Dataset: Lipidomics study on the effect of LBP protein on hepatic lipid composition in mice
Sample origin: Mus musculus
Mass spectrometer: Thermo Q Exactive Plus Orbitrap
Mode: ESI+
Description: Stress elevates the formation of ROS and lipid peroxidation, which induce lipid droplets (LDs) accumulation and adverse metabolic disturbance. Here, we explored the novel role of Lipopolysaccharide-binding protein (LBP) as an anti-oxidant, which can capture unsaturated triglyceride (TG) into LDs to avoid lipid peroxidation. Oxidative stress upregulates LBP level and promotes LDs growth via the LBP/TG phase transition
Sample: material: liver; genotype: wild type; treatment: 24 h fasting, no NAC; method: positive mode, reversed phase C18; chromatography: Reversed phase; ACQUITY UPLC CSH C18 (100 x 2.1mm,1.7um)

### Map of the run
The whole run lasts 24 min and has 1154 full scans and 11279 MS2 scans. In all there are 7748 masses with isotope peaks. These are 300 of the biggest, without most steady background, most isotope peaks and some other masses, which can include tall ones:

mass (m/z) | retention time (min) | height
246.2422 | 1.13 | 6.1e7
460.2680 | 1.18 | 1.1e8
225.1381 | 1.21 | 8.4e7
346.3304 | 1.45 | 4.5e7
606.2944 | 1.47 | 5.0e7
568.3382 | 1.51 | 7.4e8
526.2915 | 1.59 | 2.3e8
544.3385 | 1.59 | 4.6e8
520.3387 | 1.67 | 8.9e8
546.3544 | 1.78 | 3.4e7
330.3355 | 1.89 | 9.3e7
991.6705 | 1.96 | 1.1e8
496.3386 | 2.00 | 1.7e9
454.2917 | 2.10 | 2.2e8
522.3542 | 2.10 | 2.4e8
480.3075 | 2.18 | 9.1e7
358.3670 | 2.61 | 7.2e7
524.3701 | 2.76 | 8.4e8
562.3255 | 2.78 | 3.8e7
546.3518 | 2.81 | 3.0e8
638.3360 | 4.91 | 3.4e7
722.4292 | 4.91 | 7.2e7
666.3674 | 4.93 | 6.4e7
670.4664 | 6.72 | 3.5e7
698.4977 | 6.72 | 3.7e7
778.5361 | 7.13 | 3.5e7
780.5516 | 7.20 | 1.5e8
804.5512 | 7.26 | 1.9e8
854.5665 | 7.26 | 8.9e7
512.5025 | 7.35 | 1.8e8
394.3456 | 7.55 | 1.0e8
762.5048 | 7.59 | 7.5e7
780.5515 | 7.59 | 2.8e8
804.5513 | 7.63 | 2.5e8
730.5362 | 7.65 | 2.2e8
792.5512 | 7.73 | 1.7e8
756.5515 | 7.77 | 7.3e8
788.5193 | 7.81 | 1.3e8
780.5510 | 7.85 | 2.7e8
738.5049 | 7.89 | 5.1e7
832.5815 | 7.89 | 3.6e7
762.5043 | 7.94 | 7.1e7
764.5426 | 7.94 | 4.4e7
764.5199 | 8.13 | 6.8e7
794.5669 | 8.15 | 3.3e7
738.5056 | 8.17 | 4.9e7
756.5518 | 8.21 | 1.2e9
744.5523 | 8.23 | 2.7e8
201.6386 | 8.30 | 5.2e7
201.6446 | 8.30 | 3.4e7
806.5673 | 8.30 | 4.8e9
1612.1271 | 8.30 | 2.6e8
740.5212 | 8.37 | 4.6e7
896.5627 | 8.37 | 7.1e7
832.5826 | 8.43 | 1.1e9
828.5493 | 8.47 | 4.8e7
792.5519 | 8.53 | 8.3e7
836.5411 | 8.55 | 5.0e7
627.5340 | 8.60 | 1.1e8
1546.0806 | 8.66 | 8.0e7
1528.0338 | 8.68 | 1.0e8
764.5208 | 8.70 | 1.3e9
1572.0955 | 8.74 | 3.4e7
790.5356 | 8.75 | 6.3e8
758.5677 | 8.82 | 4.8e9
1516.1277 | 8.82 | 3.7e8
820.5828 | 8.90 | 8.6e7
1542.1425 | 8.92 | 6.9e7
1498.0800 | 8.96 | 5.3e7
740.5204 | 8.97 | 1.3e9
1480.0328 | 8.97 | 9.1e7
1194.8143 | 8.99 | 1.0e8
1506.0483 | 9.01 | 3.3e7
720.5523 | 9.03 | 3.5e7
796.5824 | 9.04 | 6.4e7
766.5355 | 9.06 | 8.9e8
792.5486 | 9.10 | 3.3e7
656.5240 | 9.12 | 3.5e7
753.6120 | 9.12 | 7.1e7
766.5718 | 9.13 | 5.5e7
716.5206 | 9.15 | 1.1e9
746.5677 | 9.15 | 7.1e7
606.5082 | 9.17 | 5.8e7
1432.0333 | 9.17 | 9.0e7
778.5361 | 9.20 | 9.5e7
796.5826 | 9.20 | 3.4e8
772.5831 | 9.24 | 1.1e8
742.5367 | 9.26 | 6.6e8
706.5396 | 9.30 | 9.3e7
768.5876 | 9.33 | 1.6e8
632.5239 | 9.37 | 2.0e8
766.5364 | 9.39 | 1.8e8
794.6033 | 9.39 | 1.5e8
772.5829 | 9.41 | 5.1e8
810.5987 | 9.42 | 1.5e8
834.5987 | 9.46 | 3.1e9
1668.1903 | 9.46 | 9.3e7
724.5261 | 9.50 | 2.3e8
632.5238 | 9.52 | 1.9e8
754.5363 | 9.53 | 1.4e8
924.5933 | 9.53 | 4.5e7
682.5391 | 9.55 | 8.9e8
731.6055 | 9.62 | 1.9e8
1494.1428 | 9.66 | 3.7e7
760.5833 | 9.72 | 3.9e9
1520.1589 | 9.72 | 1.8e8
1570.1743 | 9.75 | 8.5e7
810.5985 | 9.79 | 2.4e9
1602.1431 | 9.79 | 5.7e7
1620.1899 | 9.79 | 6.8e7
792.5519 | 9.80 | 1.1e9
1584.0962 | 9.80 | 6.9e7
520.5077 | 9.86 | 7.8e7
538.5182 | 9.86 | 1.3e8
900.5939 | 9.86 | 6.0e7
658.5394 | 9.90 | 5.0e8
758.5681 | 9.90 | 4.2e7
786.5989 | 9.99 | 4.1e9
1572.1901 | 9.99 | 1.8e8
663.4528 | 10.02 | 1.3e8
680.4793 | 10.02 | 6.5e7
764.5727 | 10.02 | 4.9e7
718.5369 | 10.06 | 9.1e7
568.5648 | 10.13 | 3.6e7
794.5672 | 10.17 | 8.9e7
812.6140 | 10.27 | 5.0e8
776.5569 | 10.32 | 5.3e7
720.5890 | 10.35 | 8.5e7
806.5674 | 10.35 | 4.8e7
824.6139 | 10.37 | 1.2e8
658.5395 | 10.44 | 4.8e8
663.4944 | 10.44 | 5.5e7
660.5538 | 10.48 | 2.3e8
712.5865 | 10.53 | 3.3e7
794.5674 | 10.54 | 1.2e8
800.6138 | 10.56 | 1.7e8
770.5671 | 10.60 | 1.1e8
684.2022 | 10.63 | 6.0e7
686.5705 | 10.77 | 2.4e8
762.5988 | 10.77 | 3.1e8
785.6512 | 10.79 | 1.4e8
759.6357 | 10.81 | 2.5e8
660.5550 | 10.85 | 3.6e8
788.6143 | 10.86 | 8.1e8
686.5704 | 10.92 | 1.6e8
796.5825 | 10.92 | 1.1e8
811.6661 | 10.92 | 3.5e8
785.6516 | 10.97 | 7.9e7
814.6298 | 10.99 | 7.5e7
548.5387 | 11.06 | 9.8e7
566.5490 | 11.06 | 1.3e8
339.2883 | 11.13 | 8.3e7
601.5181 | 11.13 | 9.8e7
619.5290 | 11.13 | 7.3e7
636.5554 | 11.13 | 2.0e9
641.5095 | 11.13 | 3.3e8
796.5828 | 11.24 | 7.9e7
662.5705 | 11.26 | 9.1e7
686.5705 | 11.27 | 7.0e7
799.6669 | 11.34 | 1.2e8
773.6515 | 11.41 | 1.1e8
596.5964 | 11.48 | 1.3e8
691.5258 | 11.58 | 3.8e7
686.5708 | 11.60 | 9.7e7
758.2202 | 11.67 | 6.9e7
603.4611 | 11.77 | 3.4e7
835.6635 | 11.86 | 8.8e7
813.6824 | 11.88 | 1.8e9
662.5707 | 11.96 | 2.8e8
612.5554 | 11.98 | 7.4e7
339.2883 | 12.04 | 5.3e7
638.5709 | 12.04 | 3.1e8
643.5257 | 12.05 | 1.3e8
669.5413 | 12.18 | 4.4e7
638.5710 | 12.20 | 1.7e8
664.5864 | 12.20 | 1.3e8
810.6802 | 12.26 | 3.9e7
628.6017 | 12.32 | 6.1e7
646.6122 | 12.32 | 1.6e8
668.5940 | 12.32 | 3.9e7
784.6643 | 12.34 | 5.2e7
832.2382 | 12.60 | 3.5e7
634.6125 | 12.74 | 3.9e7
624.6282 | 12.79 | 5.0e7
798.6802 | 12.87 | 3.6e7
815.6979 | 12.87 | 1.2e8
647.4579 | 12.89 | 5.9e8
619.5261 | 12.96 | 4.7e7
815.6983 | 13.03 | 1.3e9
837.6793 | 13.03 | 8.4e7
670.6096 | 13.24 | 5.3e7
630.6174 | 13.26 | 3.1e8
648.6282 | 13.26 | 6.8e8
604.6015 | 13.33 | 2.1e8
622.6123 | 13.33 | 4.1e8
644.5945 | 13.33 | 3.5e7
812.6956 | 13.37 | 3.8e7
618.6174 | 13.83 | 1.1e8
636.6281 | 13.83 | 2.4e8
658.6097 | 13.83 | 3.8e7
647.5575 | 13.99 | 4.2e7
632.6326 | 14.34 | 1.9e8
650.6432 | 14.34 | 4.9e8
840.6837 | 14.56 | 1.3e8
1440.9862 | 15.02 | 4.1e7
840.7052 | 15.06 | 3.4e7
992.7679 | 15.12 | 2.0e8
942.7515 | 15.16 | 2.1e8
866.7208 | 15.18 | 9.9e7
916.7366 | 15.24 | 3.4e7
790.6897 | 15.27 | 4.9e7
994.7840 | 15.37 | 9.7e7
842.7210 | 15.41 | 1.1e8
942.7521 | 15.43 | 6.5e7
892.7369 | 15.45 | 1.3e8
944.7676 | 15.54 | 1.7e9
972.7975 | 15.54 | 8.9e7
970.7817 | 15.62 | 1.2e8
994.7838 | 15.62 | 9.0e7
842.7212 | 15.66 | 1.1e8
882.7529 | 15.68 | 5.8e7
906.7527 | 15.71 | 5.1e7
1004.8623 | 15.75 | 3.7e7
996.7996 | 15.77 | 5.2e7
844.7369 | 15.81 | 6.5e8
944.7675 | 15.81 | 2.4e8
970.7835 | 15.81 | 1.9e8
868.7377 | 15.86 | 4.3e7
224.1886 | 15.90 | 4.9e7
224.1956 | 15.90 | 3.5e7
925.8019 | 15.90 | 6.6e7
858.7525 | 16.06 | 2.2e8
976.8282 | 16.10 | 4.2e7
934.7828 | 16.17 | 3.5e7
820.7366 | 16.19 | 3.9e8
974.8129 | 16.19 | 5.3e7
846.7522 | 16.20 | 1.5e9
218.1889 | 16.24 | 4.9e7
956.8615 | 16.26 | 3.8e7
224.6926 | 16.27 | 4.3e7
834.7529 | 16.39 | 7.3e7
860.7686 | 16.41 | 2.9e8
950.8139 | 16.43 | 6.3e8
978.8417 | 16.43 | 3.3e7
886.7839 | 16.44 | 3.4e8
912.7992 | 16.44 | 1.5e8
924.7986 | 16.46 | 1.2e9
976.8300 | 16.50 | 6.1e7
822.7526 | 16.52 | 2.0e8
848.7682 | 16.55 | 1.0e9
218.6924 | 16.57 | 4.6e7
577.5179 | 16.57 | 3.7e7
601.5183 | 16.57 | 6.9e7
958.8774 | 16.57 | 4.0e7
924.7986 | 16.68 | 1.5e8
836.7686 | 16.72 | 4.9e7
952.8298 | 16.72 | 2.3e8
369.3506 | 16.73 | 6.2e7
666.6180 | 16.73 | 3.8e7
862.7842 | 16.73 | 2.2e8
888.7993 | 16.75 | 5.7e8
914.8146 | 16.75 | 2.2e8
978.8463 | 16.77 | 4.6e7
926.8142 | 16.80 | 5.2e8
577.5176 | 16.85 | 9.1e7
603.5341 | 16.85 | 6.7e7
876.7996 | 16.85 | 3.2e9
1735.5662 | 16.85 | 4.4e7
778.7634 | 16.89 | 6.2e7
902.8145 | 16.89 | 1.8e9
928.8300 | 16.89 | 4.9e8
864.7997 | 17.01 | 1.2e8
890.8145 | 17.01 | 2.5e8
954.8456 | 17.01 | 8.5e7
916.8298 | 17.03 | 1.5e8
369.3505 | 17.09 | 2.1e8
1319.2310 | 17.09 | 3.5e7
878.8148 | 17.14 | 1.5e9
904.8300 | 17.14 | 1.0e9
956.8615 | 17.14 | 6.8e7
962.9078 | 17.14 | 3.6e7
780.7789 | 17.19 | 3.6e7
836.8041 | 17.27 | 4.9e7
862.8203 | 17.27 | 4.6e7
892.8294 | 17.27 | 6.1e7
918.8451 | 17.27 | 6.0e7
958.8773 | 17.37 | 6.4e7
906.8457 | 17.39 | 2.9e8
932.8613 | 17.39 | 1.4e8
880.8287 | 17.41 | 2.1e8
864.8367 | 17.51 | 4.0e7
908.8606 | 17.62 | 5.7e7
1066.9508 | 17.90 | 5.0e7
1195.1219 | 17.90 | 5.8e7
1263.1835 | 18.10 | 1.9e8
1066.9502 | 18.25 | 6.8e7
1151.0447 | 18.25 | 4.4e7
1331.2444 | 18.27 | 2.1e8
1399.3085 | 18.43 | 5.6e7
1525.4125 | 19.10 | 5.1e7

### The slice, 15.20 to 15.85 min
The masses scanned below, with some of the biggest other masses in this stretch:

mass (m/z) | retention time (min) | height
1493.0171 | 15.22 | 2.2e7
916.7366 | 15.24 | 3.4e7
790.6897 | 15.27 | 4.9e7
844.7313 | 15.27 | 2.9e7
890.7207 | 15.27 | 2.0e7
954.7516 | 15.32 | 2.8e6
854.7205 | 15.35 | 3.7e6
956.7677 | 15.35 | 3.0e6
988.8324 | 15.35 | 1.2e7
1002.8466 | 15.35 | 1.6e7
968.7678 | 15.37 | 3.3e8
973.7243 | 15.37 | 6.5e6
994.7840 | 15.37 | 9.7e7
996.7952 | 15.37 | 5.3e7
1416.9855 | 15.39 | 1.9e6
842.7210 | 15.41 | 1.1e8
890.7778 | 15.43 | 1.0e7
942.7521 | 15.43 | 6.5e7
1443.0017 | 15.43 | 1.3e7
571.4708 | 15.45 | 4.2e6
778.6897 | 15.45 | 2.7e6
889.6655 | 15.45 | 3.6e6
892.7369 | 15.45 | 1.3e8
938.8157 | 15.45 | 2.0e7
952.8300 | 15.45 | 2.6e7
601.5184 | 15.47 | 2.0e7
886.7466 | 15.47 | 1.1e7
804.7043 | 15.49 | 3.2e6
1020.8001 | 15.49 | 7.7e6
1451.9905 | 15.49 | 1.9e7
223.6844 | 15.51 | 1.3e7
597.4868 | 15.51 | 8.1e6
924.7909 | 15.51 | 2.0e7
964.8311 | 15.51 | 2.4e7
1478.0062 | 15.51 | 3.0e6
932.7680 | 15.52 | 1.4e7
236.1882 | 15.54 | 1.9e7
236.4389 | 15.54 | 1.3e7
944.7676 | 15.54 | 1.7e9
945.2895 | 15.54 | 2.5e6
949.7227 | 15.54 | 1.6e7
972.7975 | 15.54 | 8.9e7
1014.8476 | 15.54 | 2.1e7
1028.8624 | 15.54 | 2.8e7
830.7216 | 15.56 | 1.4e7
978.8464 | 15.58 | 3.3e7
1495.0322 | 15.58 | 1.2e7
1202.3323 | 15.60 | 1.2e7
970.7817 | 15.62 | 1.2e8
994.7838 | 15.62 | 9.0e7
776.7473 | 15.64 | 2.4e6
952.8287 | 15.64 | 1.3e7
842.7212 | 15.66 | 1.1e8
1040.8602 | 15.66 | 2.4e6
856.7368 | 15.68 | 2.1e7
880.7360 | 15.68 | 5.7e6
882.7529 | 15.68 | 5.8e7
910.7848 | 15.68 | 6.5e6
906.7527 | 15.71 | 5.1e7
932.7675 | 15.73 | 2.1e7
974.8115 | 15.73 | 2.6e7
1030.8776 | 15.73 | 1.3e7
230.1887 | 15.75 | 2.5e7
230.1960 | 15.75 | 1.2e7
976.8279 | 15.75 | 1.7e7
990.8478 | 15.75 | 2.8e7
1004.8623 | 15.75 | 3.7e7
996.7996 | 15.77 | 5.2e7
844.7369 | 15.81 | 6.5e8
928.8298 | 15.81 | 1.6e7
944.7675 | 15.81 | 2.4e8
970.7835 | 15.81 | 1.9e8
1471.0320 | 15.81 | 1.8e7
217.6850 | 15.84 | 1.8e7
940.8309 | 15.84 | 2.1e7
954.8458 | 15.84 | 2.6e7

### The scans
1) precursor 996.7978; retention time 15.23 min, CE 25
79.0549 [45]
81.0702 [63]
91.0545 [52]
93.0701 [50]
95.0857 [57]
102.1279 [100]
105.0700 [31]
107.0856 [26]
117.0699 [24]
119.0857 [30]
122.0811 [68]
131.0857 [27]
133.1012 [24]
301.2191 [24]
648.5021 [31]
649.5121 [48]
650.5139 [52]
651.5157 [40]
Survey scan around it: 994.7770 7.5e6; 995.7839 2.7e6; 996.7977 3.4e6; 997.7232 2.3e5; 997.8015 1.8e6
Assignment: Composition C65H106NO6+; not identified further.
Peaks: 79.0549 = C6H7+ | 81.0702 = C6H9+ | 91.0545 = C7H7+ | 93.0701 = C7H9+ | 95.0857 = C7H11+ | 105.0700 = C8H9+ | 107.0856 = C8H11+ | 117.0699 = C9H9+ | 119.0857 = C9H11+ | 131.0857 = C10H11+ | 133.1012 = C10H13+ | 648.5021 = C42H66NO4+ | 650.5139 = C42H68NO4+ | 651.5157 = C46H67O2+

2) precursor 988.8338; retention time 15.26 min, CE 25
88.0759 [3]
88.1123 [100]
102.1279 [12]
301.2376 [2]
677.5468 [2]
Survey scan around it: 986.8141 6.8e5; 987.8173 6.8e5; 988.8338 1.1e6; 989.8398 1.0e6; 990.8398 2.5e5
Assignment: Fragments with one fitting formula: 102.1279 C6H16N+, 88.1123 C5H14N+.

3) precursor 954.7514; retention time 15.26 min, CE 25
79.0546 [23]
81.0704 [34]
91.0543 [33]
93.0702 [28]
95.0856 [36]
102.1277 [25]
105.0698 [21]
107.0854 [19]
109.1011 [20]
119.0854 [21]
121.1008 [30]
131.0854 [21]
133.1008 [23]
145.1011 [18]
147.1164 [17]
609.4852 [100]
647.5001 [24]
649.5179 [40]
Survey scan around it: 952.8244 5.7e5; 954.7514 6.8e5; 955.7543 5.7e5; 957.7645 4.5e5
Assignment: Composition C62H100NO6+; not identified further.
Peaks: 79.0546 = C6H7+ | 81.0704 = C6H9+ | 91.0543 = C7H7+ | 93.0702 = C7H9+ | 95.0856 = C7H11+ | 105.0698 = C8H9+ | 107.0854 = C8H11+ | 109.1011 = C8H13+ | 119.0854 = C9H11+ | 121.1008 = C9H13+ | 131.0854 = C10H11+ | 133.1008 = C10H13+ | 145.1011 = C11H13+ | 147.1164 = C11H15+ | 649.5179 = C43H69O4+

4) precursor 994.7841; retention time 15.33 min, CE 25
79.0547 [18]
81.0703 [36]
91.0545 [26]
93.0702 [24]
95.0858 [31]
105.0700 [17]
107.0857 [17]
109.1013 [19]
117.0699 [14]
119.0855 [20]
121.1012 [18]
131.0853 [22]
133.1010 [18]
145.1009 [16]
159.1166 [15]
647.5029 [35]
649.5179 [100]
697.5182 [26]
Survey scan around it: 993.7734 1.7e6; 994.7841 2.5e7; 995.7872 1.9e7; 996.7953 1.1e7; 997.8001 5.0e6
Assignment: triacylglycerol; TG 62:13; C65H100O6; [M+NH4]+.
Peaks: 79.0547 = C6H7+ | 81.0703 = C6H9+ | 91.0545 = C7H7+ | 93.0702 = C7H9+ | 95.0858 = C7H11+ | 105.0700 = C8H9+ | 107.0857 = C8H11+ | 109.1013 = C8H13+ | 117.0699 = C9H9+ | 119.0855 = C9H11+ | 121.1012 = C9H13+ | 131.0853 = C10H11+ | 133.1010 = C10H13+ | 145.1009 = C11H13+ | 159.1166 = C12H15+ | 647.5029 = C43H67O4+ | 649.5179 = C43H69O4+ | 697.5182 = C47H69O4+

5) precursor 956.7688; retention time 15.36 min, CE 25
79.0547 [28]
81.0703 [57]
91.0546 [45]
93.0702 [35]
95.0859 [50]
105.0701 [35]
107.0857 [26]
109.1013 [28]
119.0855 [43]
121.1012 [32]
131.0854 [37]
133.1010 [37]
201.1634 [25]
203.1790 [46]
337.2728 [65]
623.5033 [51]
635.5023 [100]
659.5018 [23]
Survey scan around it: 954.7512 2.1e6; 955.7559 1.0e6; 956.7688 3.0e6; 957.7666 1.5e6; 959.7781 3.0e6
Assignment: Composition C62H102NO6+; not identified further.
Peaks: 79.0547 = C6H7+ | 81.0703 = C6H9+ | 91.0546 = C7H7+ | 93.0702 = C7H9+ | 95.0859 = C7H11+ | 105.0701 = C8H9+ | 107.0857 = C8H11+ | 109.1013 = C8H13+ | 119.0855 = C9H11+ | 121.1012 = C9H13+ | 131.0854 = C10H11+ | 133.1010 = C10H13+ | 201.1634 = C15H21+ | 203.1790 = C15H23+ | 337.2728 = C21H37O3+ | 623.5033 = C41H67O4+ | 635.5023 = C42H67O4+ | 659.5018 = C44H67O4+

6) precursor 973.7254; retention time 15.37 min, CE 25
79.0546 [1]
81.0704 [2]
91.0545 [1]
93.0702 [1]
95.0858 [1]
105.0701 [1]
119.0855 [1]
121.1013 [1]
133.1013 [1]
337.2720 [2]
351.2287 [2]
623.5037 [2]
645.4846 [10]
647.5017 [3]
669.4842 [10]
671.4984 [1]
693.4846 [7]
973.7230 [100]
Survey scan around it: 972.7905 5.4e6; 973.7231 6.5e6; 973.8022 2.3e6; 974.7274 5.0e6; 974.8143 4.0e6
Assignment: C63H98NaO6+; most likely C63H98O6 as [M+Na]+. No structure assigned. Class: Glycerolipids.
Peaks: 79.0546 = C6H7+ | 81.0704 = C6H9+ | 91.0545 = C7H7+ | 93.0702 = C7H9+ | 95.0858 = C7H11+ | 105.0701 = C8H9+ | 119.0855 = C9H11+ | 121.1013 = C9H13+ | 133.1013 = C10H13+ | 337.2720 = C19H38NaO3+ | 351.2287 = C22H32NaO2+ | 645.4846 = C41H66NaO4+ | 669.4842 = C43H66NaO4+ | 693.4846 = C45H66NaO4+ | 973.7230 = C63H98NaO6+ precursor

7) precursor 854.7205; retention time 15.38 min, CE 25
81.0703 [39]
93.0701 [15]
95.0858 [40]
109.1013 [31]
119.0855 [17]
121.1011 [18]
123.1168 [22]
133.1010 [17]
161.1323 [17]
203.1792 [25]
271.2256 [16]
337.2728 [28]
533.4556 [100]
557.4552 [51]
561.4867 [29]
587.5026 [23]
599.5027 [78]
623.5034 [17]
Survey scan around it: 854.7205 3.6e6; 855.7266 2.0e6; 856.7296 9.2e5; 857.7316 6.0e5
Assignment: [M+NH4]+ of TG 51:6, C54H92O6 (rule-based lipid annotation).
Peaks: 81.0703 = C6H9+ | 93.0701 = C7H9+ | 95.0858 = C7H11+ | 109.1013 = C8H13+ | 119.0855 = C9H11+ | 121.1011 = C9H13+ | 123.1168 = C9H15+ | 133.1010 = C10H13+ | 161.1323 = C12H17+ | 203.1792 = C15H23+ | 337.2728 = C21H37O3+ | 533.4556 = C34H61O4+ | 557.4552 = C36H61O4+ | 561.4867 = C36H65O4+ | 587.5026 = C38H67O4+ | 599.5027 = C39H67O4+ | 623.5034 = C41H67O4+

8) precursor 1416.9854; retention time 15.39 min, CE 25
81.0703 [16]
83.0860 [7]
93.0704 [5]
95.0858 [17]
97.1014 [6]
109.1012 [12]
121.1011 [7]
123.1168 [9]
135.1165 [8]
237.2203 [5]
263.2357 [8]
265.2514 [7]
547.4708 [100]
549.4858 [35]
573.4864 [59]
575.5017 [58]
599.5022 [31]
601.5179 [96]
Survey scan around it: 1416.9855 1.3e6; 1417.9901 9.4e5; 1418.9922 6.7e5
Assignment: Best ion formula, uncertain: C77H144NO17P2+. Some main peaks are unassigned, so the spectrum may be mixed.

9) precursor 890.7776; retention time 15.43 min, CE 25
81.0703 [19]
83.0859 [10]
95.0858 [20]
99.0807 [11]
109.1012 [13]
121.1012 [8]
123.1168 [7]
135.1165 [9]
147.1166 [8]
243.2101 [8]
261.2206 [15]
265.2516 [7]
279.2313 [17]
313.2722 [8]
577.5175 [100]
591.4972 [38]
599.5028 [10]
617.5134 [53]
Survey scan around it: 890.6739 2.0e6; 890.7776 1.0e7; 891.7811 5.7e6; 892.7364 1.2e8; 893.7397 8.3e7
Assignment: Best ion formula, uncertain: C55H104NO7+.
Peaks: 81.0703 = C6H9+ | 83.0859 = C6H11+ | 95.0858 = C7H11+ | 99.0807 = C6H11O+ | 109.1012 = C8H13+ | 121.1012 = C9H13+ | 123.1168 = C9H15+ | 135.1165 = C10H15+ | 147.1166 = C11H15+ | 243.2101 = C18H27+ | 261.2206 = C18H29O+ | 279.2313 = C18H31O2+ | 577.5175 = C37H69O4+ | 591.4972 = C37H67O5+ | 617.5134 = C39H69O5+

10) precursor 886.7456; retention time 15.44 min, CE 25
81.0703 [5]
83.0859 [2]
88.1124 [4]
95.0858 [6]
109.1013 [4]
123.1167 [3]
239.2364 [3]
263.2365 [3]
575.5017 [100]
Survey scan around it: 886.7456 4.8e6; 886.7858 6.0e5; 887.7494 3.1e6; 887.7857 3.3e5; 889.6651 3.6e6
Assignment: Composition C53H101NNaO7+; not identified further. This ion alone may not settle the call.
Peaks: 81.0703 = C6H9+ | 88.1124 = C5H14N+ | 95.0858 = C7H11+

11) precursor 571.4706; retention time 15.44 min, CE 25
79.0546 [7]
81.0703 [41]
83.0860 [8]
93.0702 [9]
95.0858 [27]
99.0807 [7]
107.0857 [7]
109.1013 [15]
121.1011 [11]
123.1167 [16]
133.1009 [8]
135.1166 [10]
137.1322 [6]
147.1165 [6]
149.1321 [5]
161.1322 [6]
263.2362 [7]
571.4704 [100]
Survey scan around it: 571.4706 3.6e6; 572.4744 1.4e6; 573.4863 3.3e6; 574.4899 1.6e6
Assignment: Composition C37H63O4+; not identified further.
Peaks: 79.0546 = C6H7+ | 81.0703 = C6H9+ | 83.0860 = C6H11+ | 93.0702 = C7H9+ | 95.0858 = C7H11+ | 99.0807 = C6H11O+ | 107.0857 = C8H11+ | 109.1013 = C8H13+ | 121.1011 = C9H13+ | 123.1167 = C9H15+ | 133.1009 = C10H13+ | 135.1166 = C10H15+ | 137.1322 = C10H17+ | 147.1165 = C11H15+ | 149.1321 = C11H17+ | 161.1322 = C12H17+ | 263.2362 = C18H31O+ | 571.4704 = C37H63O4+ precursor

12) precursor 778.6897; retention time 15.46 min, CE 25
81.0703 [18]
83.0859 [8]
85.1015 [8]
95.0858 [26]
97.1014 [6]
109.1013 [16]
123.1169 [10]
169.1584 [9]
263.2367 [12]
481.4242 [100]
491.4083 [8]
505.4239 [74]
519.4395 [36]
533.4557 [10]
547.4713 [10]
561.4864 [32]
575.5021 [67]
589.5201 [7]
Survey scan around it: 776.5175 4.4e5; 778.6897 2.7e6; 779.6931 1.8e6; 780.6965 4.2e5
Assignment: triacylglycerol; TG 45:2; C48H88O6; [M+NH4]+.
Peaks: 81.0703 = C6H9+ | 83.0859 = C6H11+ | 85.1015 = C6H13+ | 95.0858 = C7H11+ | 97.1014 = C7H13+ | 109.1013 = C8H13+ | 123.1169 = C9H15+ | 169.1584 = C11H21O+ | 263.2367 = C18H31O+ | 481.4242 = C30H57O4+ | 491.4083 = C31H55O4+ | 505.4239 = C32H57O4+ | 519.4395 = C33H59O4+ | 533.4557 = C34H61O4+ | 547.4713 = C35H63O4+ | 561.4864 = C36H65O4+ | 575.5021 = C37H67O4+ | 589.5201 = C38H69O4+

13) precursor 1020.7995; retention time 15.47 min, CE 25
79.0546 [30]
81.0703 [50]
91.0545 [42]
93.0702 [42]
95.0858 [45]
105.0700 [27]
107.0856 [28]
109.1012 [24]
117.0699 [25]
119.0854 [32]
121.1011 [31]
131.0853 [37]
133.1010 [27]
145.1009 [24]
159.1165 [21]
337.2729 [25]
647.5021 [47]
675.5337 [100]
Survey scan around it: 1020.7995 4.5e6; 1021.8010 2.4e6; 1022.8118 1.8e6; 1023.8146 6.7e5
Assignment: C67H106NO6+; most likely C67H102O6 as [M+NH4]+. No structure assigned.
Peaks: 79.0546 = C6H7+ | 81.0703 = C6H9+ | 91.0545 = C7H7+ | 93.0702 = C7H9+ | 95.0858 = C7H11+ | 105.0700 = C8H9+ | 107.0856 = C8H11+ | 109.1012 = C8H13+ | 117.0699 = C9H9+ | 119.0854 = C9H11+ | 121.1011 = C9H13+ | 131.0853 = C10H11+ | 133.1010 = C10H13+ | 145.1009 = C11H13+ | 159.1165 = C12H15+ | 337.2729 = C21H37O3+ | 647.5021 = C43H67O4+ | 675.5337 = C45H71O4+

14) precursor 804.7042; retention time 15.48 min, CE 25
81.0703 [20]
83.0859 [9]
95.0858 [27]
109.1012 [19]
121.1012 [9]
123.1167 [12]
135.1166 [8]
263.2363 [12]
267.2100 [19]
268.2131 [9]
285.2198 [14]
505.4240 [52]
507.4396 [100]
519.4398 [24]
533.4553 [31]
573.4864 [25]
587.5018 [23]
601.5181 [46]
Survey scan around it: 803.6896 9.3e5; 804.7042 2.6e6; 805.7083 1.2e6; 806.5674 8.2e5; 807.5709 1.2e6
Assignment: Level 3: TG 47:3 | C50H90O6 | [M+NH4]+.
Peaks: 81.0703 = C6H9+ | 83.0859 = C6H11+ | 95.0858 = C7H11+ | 109.1012 = C8H13+ | 121.1012 = C9H13+ | 123.1167 = C9H15+ | 135.1166 = C10H15+ | 263.2363 = C18H31O+ | 267.2100 = C20H27+ | 505.4240 = C32H57O4+ | 507.4396 = C32H59O4+ | 519.4398 = C33H59O4+ | 533.4553 = C34H61O4+ | 573.4864 = C37H65O4+ | 587.5018 = C38H67O4+ | 601.5181 = C39H69O4+

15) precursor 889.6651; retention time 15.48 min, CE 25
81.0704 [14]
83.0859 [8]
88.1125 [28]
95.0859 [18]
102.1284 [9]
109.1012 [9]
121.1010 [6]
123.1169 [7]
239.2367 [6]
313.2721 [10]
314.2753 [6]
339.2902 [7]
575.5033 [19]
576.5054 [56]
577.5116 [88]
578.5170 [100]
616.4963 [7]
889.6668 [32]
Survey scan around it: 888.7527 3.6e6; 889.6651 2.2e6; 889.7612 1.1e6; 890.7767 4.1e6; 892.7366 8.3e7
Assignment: Best ion formula, uncertain: C55H94KO6+.
Peaks: 81.0704 = C6H9+ | 83.0859 = C6H11+ | 95.0859 = C7H11+ | 109.1012 = C8H13+ | 121.1010 = C9H13+ | 123.1169 = C9H15+ | 239.2367 = C16H31O+ | 339.2902 = C21H39O3+ | 575.5033 = C37H67O4+ | 576.5054 = C39H69K+• | 577.5116 = C39H70K+ | 578.5170 = C39H71K+• | 889.6668 = C55H94KO6+ precursor

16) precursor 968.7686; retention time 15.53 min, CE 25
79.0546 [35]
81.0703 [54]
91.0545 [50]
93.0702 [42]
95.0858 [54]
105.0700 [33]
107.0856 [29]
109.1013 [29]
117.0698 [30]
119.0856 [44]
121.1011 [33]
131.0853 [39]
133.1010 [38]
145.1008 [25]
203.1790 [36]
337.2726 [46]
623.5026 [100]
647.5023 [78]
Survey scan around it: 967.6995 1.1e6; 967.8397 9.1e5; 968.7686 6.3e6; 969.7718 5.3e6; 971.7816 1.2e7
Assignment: Comes out with scan 6, and together they fit one molecule, C63H98O6, as [M+Na]+ there and [M+NH4]+ here. Level 3: TG 60:12 | C63H98O6 | [M+NH4]+. Only the total of carbons and double bonds is known.
Peaks: 79.0546 = C6H7+ | 81.0703 = C6H9+ | 91.0545 = C7H7+ | 93.0702 = C7H9+ | 95.0858 = C7H11+ | 105.0700 = C8H9+ | 107.0856 = C8H11+ | 109.1013 = C8H13+ | 117.0698 = C9H9+ | 119.0856 = C9H11+ | 121.1011 = C9H13+ | 131.0853 = C10H11+ | 133.1010 = C10H13+ | 145.1008 = C11H13+ | 203.1790 = C15H23+ | 623.5026 = C41H67O4+ | 647.5023 = C43H67O4+

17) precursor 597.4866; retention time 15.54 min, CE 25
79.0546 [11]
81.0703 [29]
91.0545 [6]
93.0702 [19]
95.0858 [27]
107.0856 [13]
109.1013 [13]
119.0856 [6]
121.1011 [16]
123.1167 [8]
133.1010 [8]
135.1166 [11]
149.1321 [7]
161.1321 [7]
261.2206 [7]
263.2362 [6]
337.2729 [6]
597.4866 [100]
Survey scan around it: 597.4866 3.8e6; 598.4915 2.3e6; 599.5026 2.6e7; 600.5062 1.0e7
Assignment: Composition C39H65O4+; not identified further. Class: Glycerolipids.
Peaks: 79.0546 = C6H7+ | 81.0703 = C6H9+ | 91.0545 = C7H7+ | 93.0702 = C7H9+ | 95.0858 = C7H11+ | 107.0856 = C8H11+ | 109.1013 = C8H13+ | 119.0856 = C9H11+ | 121.1011 = C9H13+ | 123.1167 = C9H15+ | 133.1010 = C10H13+ | 135.1166 = C10H15+ | 149.1321 = C11H17+ | 161.1321 = C12H17+ | 261.2206 = C18H29O+ | 263.2362 = C18H31O+ | 337.2729 = C21H37O3+ | 597.4866 = C39H65O4+ precursor

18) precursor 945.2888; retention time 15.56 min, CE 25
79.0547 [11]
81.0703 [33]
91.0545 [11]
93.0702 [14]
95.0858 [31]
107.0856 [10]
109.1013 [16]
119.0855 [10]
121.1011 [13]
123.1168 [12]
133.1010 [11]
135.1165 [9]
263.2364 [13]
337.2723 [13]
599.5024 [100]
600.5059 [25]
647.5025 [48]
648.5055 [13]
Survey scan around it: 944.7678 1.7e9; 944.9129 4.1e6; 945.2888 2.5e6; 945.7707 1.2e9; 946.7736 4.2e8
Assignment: Fragments with one fitting formula: 135.1165 C10H15+, 133.1010 C10H13+, 123.1168 C9H15+, 121.1011 C9H13+, 119.0855 C9H11+, 109.1013 C8H13+, 107.0856 C8H11+, 95.0858 C7H11+, 93.0702 C7H9+, 91.0545 C7H7+, 81.0703 C6H9+, 79.0547 C6H7+. The spectrum may be mixed.

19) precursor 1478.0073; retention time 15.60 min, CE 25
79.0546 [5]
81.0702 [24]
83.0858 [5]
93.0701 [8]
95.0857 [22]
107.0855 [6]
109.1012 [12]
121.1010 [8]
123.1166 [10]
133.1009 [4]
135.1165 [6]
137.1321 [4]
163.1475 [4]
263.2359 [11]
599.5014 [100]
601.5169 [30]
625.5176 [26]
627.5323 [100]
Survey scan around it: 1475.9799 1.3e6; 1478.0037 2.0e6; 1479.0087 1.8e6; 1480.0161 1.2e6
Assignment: Composition C83H147O17P2+; not identified further. Some main peaks are unassigned, so the spectrum may be mixed.

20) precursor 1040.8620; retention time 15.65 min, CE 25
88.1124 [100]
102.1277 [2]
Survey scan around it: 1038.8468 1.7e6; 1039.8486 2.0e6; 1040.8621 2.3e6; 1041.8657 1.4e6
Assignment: Best ion formula, uncertain: C68H114NO6+.

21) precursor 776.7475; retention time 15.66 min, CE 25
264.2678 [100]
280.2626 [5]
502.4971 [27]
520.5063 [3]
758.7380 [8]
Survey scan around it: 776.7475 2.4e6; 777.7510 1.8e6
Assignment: C50H98NO4+; most likely C50H97NO4 as [M+H]+. No structure assigned. Class: Fatty Acyls.
Peaks: 264.2678 = C18H34N+ | 280.2626 = C18H34NO+ | 502.4971 = C34H64NO+ | 758.7380 = C50H96NO3+ (loss of H2O)
Possible structures for C50H97NO4 [M+H]+ (probability): CCCCCCCCCCCCCC=CC(O)C(COC(=O)CCCCCCCCCCCCCCC)NC(=O)CCCCCCCCCCCCCCC, p=0.46 | CCCCCCCCCCCCCC=CC(O)C(CO)N(C(=O)CCCCCCCCCCCCCCC)C(=O)CCCCCCCCCCCCCCC, p=0.04 | something else, p=0.50

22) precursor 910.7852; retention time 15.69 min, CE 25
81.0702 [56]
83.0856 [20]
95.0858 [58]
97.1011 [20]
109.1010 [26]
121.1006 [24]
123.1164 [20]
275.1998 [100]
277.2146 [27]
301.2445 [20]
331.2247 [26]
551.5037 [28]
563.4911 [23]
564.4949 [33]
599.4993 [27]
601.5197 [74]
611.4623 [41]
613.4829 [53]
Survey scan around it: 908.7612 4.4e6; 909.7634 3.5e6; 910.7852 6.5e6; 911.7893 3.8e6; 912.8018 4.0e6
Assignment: Fragments with one fitting formula: 123.1164 C9H15+, 121.1006 C9H13+, 109.1010 C8H13+, 97.1011 C7H13+, 95.0858 C7H11+, 83.0856 C6H11+, 81.0702 C6H9+.

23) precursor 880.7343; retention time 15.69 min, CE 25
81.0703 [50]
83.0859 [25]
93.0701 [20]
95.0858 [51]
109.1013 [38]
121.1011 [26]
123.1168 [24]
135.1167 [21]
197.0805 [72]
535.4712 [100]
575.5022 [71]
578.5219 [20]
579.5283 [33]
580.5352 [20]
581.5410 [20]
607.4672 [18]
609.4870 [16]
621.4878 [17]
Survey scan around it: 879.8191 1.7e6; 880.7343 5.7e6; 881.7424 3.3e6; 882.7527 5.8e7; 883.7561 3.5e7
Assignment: Best ion formula, uncertain: C56H98NO6+.
Peaks: 81.0703 = C6H9+ | 83.0859 = C6H11+ | 93.0701 = C7H9+ | 95.0858 = C7H11+ | 109.1013 = C8H13+ | 121.1011 = C9H13+ | 123.1168 = C9H15+ | 135.1167 = C10H15+ | 197.0805 = C10H13O4+ | 535.4712 = C34H63O4+ | 575.5022 = C37H67O4+ | 609.4870 = C40H65O4+ | 621.4878 = C41H65O4+

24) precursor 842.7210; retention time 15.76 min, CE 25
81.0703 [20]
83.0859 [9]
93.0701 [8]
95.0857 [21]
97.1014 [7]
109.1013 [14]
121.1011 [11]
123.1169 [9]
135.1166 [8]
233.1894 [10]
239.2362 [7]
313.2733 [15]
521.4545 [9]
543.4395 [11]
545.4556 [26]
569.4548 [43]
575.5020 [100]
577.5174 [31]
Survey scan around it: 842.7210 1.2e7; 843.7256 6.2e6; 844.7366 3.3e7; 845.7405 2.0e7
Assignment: Level 3: TG 50:5 | C53H92O6 | [M+NH4]+. Only the total of carbons and double bonds is known.
Peaks: 81.0703 = C6H9+ | 83.0859 = C6H11+ | 93.0701 = C7H9+ | 95.0857 = C7H11+ | 97.1014 = C7H13+ | 109.1013 = C8H13+ | 121.1011 = C9H13+ | 123.1169 = C9H15+ | 135.1166 = C10H15+ | 233.1894 = C16H25O+ | 313.2733 = C19H37O3+ | 543.4395 = C35H59O4+ | 545.4556 = C35H61O4+ | 569.4548 = C37H61O4+ | 575.5020 = C37H67O4+ | 577.5174 = C37H69O4+

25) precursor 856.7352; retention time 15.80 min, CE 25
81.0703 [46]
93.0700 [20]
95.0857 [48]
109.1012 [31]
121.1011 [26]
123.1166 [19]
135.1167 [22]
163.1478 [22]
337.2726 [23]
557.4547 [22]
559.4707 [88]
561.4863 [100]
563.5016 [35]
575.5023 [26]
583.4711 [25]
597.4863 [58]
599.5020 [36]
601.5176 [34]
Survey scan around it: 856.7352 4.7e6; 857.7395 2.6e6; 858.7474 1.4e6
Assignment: [M+NH4]+ of TG 51:5, C54H94O6 (rule-based lipid annotation).
Peaks: 81.0703 = C6H9+ | 93.0700 = C7H9+ | 95.0857 = C7H11+ | 109.1012 = C8H13+ | 121.1011 = C9H13+ | 123.1166 = C9H15+ | 135.1167 = C10H15+ | 163.1478 = C12H19+ | 557.4547 = C36H61O4+ | 559.4707 = C36H63O4+ | 561.4863 = C36H65O4+ | 563.5016 = C36H67O4+ | 575.5023 = C37H67O4+ | 583.4711 = C38H63O4+ | 597.4863 = C39H65O4+ | 599.5020 = C39H67O4+ | 601.5176 = C39H69O4+

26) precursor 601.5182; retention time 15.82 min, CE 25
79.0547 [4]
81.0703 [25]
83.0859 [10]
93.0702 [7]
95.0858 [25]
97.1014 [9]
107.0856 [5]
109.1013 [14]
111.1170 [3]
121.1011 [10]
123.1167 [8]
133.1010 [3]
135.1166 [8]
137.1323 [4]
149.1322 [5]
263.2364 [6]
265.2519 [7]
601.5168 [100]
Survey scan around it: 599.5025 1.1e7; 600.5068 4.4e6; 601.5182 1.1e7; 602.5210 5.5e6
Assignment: Composition C39H69O4+; not identified further. Class: Glycerolipids.
Peaks: 79.0547 = C6H7+ | 81.0703 = C6H9+ | 83.0859 = C6H11+ | 93.0702 = C7H9+ | 95.0858 = C7H11+ | 97.1014 = C7H13+ | 107.0856 = C8H11+ | 109.1013 = C8H13+ | 111.1170 = C8H15+ | 121.1011 = C9H13+ | 123.1167 = C9H15+ | 133.1010 = C10H13+ | 135.1166 = C10H15+ | 137.1323 = C10H17+ | 149.1322 = C11H17+ | 263.2364 = C18H31O+ | 265.2519 = C18H33O+ | 601.5168 = C39H69O4+ precursor

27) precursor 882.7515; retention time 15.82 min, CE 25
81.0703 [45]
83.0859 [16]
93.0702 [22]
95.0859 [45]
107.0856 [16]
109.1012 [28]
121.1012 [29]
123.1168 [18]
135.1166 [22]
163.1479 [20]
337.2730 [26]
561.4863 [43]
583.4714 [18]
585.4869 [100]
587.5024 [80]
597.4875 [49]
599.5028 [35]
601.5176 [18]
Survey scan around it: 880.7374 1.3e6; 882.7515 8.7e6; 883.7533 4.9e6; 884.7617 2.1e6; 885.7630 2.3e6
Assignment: [M+NH4]+ of TG 53:6, C56H96O6 (rule-based lipid annotation). Only the total of carbons and double bonds is known.
Peaks: 81.0703 = C6H9+ | 83.0859 = C6H11+ | 93.0702 = C7H9+ | 95.0859 = C7H11+ | 107.0856 = C8H11+ | 109.1012 = C8H13+ | 121.1012 = C9H13+ | 123.1168 = C9H15+ | 135.1166 = C10H15+ | 163.1479 = C12H19+ | 337.2730 = C21H37O3+ | 561.4863 = C36H65O4+ | 583.4714 = C38H63O4+ | 585.4869 = C38H65O4+ | 587.5024 = C38H67O4+ | 597.4875 = C39H65O4+ | 599.5028 = C39H67O4+ | 601.5176 = C39H69O4+

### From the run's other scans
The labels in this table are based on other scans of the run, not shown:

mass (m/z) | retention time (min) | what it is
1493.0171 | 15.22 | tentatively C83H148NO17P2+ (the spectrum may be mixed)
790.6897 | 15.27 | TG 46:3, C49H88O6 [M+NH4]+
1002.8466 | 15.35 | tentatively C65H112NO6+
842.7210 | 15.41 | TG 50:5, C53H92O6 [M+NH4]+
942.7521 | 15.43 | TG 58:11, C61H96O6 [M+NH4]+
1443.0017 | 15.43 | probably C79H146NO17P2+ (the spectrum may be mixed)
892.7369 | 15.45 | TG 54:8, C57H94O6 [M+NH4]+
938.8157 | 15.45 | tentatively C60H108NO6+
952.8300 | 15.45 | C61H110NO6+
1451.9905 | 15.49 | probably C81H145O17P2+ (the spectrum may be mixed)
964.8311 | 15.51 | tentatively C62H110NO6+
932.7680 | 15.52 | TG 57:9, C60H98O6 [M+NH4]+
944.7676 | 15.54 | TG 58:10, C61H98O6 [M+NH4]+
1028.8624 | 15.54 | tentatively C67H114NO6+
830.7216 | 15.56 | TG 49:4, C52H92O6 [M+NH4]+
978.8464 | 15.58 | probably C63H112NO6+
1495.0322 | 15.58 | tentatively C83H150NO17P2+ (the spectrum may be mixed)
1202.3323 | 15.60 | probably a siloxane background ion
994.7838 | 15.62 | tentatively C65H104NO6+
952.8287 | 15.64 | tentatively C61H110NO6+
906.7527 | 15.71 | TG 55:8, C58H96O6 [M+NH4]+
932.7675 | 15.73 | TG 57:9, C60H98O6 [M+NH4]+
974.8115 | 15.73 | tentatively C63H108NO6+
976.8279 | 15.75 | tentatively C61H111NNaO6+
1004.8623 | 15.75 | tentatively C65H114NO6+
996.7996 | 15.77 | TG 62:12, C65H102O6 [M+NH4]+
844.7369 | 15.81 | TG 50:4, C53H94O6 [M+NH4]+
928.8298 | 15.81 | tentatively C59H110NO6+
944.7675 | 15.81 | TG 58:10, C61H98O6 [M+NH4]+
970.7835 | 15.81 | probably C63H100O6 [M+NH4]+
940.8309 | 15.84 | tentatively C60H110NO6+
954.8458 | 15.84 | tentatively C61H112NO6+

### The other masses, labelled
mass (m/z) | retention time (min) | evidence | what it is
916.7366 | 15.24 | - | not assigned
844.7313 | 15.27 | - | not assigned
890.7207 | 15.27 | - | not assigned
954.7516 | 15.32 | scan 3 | C62H100NO6+
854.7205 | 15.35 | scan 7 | TG 51:6, C54H92O6 [M+NH4]+
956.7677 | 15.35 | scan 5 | C62H102NO6+
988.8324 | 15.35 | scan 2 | not assigned
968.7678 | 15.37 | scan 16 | TG 60:12, C63H98O6 [M+NH4]+
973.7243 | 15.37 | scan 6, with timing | probably [M+Na]+ of the molecule that gives 968.7678 (TG 60:12)
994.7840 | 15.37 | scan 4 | TG 62:13, C65H100O6 [M+NH4]+
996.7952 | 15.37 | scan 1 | C65H106NO6+
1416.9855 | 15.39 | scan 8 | tentatively C77H144NO17P2+ (the spectrum may be mixed)
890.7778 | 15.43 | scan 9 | tentatively C55H104NO7+
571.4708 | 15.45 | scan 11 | C37H63O4+
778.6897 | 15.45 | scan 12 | TG 45:2, C48H88O6 [M+NH4]+
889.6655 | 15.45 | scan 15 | tentatively C55H94KO6+
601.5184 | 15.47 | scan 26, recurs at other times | C39H69O4+ (perhaps background, or a peak's tail)
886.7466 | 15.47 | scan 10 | probably C53H101NNaO7+
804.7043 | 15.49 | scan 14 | TG 47:3, C50H90O6 [M+NH4]+
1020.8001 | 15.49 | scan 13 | probably C67H102O6 [M+NH4]+
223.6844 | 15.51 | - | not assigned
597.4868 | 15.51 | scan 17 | C39H65O4+
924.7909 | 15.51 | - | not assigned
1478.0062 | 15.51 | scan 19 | probably C83H147O17P2+ (the spectrum may be mixed)
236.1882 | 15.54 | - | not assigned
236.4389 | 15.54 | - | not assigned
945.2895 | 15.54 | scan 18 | not assigned
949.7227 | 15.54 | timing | probably [M+Na]+ of the molecule that gives 944.7676 (TG 58:10)
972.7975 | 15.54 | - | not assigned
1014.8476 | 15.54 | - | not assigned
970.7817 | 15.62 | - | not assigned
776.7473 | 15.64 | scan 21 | probably C50H97NO4 [M+H]+
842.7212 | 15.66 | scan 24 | TG 50:5, C53H92O6 [M+NH4]+
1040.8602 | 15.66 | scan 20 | tentatively C68H114NO6+
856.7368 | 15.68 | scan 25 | TG 51:5, C54H94O6 [M+NH4]+
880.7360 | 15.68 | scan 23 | tentatively C56H98NO6+
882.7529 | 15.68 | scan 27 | TG 53:6, C56H96O6 [M+NH4]+
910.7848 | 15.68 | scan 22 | not assigned
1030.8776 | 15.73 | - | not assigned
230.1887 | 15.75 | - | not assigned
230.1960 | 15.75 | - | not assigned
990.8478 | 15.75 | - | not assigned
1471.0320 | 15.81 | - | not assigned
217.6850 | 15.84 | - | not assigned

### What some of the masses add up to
- At 15.37 min, 2 masses probably come from one molecule, TG 60:12 (C63H98O6): 968.7678 [M+NH4]+ and 973.7243 [M+Na]+.
- At 15.54 min, 2 masses probably come from one molecule, TG 58:10 (C61H98O6): 944.7676 [M+NH4]+ and 949.7227 [M+Na]+.